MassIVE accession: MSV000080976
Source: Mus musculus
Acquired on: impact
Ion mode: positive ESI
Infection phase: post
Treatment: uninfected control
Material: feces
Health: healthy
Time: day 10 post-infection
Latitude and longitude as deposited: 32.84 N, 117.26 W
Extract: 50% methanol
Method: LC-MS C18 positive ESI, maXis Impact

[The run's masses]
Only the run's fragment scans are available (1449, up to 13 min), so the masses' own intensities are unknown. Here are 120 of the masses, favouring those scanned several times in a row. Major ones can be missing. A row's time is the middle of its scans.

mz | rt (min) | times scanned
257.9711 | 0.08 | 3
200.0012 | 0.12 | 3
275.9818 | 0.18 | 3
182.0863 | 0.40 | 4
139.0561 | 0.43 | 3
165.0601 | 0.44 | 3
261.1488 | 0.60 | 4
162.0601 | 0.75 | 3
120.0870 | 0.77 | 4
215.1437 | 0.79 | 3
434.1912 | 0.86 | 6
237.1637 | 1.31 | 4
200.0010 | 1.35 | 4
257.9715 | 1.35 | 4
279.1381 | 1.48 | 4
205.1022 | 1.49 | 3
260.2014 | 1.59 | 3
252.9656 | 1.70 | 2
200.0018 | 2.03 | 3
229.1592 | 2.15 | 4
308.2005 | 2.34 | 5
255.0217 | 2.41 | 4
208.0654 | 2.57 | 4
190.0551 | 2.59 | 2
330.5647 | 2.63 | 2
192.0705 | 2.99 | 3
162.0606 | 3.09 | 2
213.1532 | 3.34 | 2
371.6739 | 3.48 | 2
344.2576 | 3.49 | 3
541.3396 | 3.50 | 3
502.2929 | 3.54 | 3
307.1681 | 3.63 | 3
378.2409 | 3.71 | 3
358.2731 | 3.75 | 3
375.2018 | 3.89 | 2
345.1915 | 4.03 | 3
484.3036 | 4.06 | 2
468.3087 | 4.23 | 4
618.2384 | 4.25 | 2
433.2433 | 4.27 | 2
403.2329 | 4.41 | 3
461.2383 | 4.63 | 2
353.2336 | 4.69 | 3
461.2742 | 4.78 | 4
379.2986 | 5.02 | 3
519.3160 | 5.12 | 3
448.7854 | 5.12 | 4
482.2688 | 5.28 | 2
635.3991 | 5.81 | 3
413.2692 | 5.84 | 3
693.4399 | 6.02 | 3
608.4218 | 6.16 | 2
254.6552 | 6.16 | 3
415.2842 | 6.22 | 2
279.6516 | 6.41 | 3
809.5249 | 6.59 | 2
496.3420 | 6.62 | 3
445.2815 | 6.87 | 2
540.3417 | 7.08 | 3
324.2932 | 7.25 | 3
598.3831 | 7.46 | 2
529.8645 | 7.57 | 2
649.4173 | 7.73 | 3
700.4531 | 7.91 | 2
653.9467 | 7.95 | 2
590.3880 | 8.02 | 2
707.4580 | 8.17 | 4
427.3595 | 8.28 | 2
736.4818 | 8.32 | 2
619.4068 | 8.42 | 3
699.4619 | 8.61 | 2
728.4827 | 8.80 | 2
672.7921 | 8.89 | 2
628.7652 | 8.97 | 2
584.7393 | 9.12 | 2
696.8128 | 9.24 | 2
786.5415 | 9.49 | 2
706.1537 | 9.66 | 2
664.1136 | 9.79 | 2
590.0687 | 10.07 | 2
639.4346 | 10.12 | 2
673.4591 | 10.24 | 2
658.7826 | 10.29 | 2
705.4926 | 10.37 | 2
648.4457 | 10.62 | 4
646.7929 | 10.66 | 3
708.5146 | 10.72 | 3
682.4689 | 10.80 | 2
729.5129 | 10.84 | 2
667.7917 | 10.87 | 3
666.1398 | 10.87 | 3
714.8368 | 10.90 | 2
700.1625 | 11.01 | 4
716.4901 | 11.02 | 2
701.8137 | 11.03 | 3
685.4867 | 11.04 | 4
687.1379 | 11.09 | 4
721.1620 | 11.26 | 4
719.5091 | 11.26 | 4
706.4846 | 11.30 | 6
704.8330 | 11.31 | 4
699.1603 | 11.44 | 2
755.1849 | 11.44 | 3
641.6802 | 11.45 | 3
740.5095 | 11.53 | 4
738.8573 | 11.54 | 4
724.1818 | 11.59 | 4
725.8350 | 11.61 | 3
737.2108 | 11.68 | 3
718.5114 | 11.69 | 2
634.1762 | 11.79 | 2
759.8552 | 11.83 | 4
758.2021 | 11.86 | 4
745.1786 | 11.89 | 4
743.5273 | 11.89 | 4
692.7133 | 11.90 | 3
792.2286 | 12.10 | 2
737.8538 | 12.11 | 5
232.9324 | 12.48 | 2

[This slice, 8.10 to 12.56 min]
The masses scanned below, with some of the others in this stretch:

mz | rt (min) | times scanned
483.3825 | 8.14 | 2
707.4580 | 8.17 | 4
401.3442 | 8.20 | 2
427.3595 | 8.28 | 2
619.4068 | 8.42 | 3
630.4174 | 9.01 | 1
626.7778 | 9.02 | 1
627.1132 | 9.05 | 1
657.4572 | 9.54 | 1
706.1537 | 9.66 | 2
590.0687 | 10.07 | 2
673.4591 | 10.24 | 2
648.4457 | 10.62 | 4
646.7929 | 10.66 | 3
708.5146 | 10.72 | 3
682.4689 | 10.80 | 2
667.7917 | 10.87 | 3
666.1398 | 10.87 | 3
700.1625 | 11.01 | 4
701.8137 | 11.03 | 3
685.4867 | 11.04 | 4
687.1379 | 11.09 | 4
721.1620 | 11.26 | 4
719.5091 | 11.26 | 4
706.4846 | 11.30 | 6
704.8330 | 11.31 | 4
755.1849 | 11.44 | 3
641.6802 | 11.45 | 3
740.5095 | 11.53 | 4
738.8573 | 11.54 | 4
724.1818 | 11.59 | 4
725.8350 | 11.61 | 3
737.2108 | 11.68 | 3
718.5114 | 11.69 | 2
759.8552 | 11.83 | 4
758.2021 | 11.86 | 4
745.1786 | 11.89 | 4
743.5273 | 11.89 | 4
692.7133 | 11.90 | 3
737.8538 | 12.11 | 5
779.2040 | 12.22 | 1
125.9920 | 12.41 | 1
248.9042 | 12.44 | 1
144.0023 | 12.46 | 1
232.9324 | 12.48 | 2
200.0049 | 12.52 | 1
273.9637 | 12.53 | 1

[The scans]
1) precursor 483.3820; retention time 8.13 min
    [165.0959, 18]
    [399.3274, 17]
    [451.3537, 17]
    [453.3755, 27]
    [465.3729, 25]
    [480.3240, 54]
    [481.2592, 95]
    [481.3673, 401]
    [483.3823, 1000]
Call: Ion formula probably C30H52NaO3+. A better scan would help confirm this.

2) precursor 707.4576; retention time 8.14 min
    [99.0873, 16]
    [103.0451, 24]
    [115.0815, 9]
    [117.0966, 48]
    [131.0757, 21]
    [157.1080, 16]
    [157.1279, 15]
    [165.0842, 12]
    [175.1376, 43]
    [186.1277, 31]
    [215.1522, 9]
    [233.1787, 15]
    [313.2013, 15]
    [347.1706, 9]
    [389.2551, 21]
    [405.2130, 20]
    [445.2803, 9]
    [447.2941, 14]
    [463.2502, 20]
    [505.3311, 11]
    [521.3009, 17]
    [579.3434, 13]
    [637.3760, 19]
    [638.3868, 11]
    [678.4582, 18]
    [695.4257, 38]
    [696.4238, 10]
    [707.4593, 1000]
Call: Ion formula probably C34H68NaO13+. A better scan would help confirm this.

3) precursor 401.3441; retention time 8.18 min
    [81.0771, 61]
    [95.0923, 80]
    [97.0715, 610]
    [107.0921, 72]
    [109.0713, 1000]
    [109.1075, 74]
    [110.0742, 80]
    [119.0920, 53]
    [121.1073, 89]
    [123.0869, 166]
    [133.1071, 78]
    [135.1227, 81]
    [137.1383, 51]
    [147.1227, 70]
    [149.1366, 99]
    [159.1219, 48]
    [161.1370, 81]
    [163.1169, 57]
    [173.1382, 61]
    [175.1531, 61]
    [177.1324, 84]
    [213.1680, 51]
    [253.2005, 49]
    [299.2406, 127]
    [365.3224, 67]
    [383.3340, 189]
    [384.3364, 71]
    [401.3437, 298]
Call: C27H45O2+; most likely C27H44O2 as [M+H]+. No structure assigned. Some main peaks are unassigned, so the spectrum may be mixed.

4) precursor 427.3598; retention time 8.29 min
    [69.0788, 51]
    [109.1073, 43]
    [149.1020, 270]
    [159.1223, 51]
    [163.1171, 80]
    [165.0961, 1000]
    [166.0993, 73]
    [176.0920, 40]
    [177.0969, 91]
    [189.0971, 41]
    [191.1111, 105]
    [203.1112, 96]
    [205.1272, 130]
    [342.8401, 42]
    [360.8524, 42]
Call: The ion is C29H47O2+. A better scan would help confirm this. Some main peaks are unassigned, so the spectrum may be mixed.

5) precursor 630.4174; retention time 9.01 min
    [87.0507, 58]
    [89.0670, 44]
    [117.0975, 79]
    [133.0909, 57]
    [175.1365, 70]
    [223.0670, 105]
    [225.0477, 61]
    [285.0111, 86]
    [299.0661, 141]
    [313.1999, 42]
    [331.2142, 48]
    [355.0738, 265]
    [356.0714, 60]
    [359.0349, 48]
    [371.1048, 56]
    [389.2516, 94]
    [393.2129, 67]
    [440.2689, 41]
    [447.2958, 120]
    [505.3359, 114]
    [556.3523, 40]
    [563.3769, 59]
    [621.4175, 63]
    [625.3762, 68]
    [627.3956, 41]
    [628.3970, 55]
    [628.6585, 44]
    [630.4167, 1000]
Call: Likely siloxane background ion. A better scan would help confirm this.

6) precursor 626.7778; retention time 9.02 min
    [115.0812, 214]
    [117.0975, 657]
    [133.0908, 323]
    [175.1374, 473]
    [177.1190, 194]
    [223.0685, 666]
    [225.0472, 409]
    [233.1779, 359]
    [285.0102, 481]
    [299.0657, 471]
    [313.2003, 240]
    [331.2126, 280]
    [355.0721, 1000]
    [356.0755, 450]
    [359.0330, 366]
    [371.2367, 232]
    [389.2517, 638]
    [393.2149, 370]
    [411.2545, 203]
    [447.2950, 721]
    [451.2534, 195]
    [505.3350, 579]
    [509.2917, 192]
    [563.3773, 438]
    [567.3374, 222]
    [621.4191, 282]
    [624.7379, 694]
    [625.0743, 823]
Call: Likely siloxane background ion.

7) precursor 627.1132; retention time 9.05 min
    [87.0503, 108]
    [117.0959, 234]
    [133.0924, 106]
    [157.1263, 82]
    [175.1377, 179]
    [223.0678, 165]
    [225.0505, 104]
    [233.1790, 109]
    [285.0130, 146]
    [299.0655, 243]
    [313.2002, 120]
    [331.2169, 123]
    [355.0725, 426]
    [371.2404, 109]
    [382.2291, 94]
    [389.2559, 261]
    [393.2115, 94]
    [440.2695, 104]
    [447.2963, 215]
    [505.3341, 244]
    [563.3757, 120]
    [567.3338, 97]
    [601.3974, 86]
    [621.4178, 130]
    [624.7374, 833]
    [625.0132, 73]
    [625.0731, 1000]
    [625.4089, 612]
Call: Likely siloxane background ion.

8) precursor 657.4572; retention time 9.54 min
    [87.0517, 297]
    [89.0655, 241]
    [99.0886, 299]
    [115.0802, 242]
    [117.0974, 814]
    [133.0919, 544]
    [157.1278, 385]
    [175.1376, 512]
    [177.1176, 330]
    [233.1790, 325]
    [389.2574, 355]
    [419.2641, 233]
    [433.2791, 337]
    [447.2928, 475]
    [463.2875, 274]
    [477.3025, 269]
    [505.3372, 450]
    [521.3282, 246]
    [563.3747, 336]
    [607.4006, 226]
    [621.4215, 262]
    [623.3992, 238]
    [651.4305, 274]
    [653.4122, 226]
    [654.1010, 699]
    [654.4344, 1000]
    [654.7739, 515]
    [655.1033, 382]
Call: Ion formula probably C34H66NaO10+. The call may need more than this one scan. Some main peaks are unassigned, so the spectrum may be mixed.

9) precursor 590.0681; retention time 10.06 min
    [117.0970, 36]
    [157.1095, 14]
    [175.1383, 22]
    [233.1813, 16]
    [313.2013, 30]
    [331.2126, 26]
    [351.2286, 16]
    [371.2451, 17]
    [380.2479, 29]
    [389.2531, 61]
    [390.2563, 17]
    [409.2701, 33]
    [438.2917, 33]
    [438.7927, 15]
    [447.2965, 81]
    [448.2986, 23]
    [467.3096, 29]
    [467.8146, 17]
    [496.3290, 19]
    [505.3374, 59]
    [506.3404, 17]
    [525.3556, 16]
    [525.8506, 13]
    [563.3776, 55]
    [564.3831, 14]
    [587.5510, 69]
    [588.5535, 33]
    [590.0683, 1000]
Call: Likely inorganic or metal-containing ion. A better scan would help confirm this.

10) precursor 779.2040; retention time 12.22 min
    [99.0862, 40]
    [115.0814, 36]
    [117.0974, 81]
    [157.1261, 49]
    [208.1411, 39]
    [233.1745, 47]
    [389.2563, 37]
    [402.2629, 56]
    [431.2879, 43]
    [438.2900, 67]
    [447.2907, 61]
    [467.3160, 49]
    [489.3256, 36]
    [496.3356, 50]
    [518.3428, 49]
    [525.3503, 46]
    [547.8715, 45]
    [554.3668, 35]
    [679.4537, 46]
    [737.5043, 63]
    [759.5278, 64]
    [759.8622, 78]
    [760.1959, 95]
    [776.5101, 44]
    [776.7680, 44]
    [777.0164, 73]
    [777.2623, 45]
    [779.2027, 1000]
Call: Ion formula probably C33H40NaO20+.

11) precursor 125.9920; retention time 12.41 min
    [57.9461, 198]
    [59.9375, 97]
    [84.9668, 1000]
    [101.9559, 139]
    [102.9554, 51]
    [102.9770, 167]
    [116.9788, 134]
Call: Likely inorganic or metal-containing ion.

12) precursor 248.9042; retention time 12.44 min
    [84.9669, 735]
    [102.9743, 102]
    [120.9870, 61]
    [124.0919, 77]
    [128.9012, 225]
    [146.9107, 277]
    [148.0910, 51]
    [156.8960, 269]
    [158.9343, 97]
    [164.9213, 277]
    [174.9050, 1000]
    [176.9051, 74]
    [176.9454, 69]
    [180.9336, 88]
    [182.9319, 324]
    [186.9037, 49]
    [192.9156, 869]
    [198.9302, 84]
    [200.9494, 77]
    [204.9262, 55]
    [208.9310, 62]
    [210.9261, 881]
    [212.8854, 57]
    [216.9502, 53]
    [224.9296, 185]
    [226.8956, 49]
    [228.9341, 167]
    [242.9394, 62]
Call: Likely inorganic or metal-containing ion.

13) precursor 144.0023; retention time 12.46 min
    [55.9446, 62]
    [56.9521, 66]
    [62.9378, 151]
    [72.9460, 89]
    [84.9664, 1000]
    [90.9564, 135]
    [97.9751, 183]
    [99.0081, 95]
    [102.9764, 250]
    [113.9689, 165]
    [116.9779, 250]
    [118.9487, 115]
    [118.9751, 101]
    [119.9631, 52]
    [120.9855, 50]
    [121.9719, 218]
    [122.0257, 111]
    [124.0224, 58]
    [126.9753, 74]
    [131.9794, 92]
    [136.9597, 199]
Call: Likely inorganic or metal-containing ion.

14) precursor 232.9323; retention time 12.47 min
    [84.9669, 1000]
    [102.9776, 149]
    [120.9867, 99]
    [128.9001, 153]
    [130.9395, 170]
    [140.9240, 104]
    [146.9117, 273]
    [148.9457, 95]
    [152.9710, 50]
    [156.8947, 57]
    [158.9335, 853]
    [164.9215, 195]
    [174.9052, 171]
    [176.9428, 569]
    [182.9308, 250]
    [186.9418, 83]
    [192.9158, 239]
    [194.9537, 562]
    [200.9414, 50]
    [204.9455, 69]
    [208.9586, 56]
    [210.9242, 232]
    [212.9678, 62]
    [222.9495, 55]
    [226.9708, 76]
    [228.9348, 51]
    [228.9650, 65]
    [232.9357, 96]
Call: Likely inorganic or metal-containing ion.

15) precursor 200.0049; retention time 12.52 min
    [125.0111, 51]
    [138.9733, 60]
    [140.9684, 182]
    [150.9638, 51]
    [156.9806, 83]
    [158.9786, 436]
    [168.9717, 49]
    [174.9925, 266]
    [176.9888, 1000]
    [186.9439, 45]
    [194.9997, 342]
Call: Likely inorganic or metal-containing ion.

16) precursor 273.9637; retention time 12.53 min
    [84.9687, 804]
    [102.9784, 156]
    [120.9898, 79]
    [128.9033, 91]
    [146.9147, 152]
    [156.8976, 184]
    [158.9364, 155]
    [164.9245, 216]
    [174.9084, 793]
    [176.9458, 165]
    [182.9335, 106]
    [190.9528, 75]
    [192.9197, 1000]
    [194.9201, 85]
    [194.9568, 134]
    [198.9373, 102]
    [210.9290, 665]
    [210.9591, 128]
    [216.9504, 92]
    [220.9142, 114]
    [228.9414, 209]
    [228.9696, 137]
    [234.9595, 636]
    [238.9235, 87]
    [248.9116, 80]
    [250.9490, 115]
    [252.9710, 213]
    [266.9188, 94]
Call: Ion formula probably C6H5N5O2PS2+. Some main peaks are unassigned, so the spectrum may be mixed.

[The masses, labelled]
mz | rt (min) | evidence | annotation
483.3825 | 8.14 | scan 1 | tentatively C30H52NaO3+
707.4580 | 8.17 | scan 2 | tentatively C34H68NaO13+, in a PEG-type series, so probably a contaminant
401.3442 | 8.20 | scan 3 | probably C27H44O2 [M+H]+ (the spectrum may be mixed)
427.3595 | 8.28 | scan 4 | probably C29H47O2+ (the spectrum may be mixed)
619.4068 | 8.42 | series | probably an ethoxylated polymer, in a series with steps of C2H4O
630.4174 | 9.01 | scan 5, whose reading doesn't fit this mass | unlabelled
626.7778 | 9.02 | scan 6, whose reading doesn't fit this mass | unlabelled
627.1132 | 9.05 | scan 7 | probably a siloxane background ion
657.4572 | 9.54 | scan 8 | tentatively C34H66NaO10+ (the spectrum may be mixed), in a PEG-type series, so probably a contaminant
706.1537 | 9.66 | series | probably an ethoxylated polymer, in a series with steps of C2H4O
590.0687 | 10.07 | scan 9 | probably an inorganic or metal-containing ion
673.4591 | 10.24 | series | probably an ethoxylated polymer, in a series with steps of C2H4O
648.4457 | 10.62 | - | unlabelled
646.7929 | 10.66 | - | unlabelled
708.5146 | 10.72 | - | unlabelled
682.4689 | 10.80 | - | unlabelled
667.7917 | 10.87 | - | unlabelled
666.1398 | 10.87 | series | probably an ethoxylated polymer, in a series with steps of C2H4O
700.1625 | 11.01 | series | probably an ethoxylated polymer, in a series with steps of C2H4O
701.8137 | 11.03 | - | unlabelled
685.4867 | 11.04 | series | probably an ethoxylated polymer, in a series with steps of C2H4O
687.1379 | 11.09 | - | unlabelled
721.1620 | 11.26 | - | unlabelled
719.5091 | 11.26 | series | probably an ethoxylated polymer, in a series with steps of C2H4O
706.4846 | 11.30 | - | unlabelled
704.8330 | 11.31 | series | probably an ethoxylated polymer, in a series with steps of C2H4O
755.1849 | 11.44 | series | probably an ethoxylated polymer, in a series with steps of C2H4O
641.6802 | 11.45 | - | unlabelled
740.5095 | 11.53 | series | probably an ethoxylated polymer, in a series with steps of C2H4O
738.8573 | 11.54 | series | probably an ethoxylated polymer, in a series with steps of C2H4O
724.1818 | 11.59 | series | probably an ethoxylated polymer, in a series with steps of C2H4O
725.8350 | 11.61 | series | probably an ethoxylated polymer, in a series with steps of C2H4O
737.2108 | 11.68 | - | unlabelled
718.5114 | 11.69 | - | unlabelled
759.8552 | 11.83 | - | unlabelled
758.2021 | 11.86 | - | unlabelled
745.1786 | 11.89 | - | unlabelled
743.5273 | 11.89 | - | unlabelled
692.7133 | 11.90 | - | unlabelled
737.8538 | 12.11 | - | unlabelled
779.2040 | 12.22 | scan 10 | tentatively C33H40NaO20+
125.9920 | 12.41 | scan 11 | probably an inorganic or metal-containing ion
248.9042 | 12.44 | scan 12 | probably an inorganic or metal-containing ion
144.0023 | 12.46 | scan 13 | probably an inorganic or metal-containing ion
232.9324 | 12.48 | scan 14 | probably an inorganic or metal-containing ion
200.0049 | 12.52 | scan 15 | probably an inorganic or metal-containing ion
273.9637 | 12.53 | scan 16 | tentatively C6H5N5O2PS2+ (the spectrum may be mixed)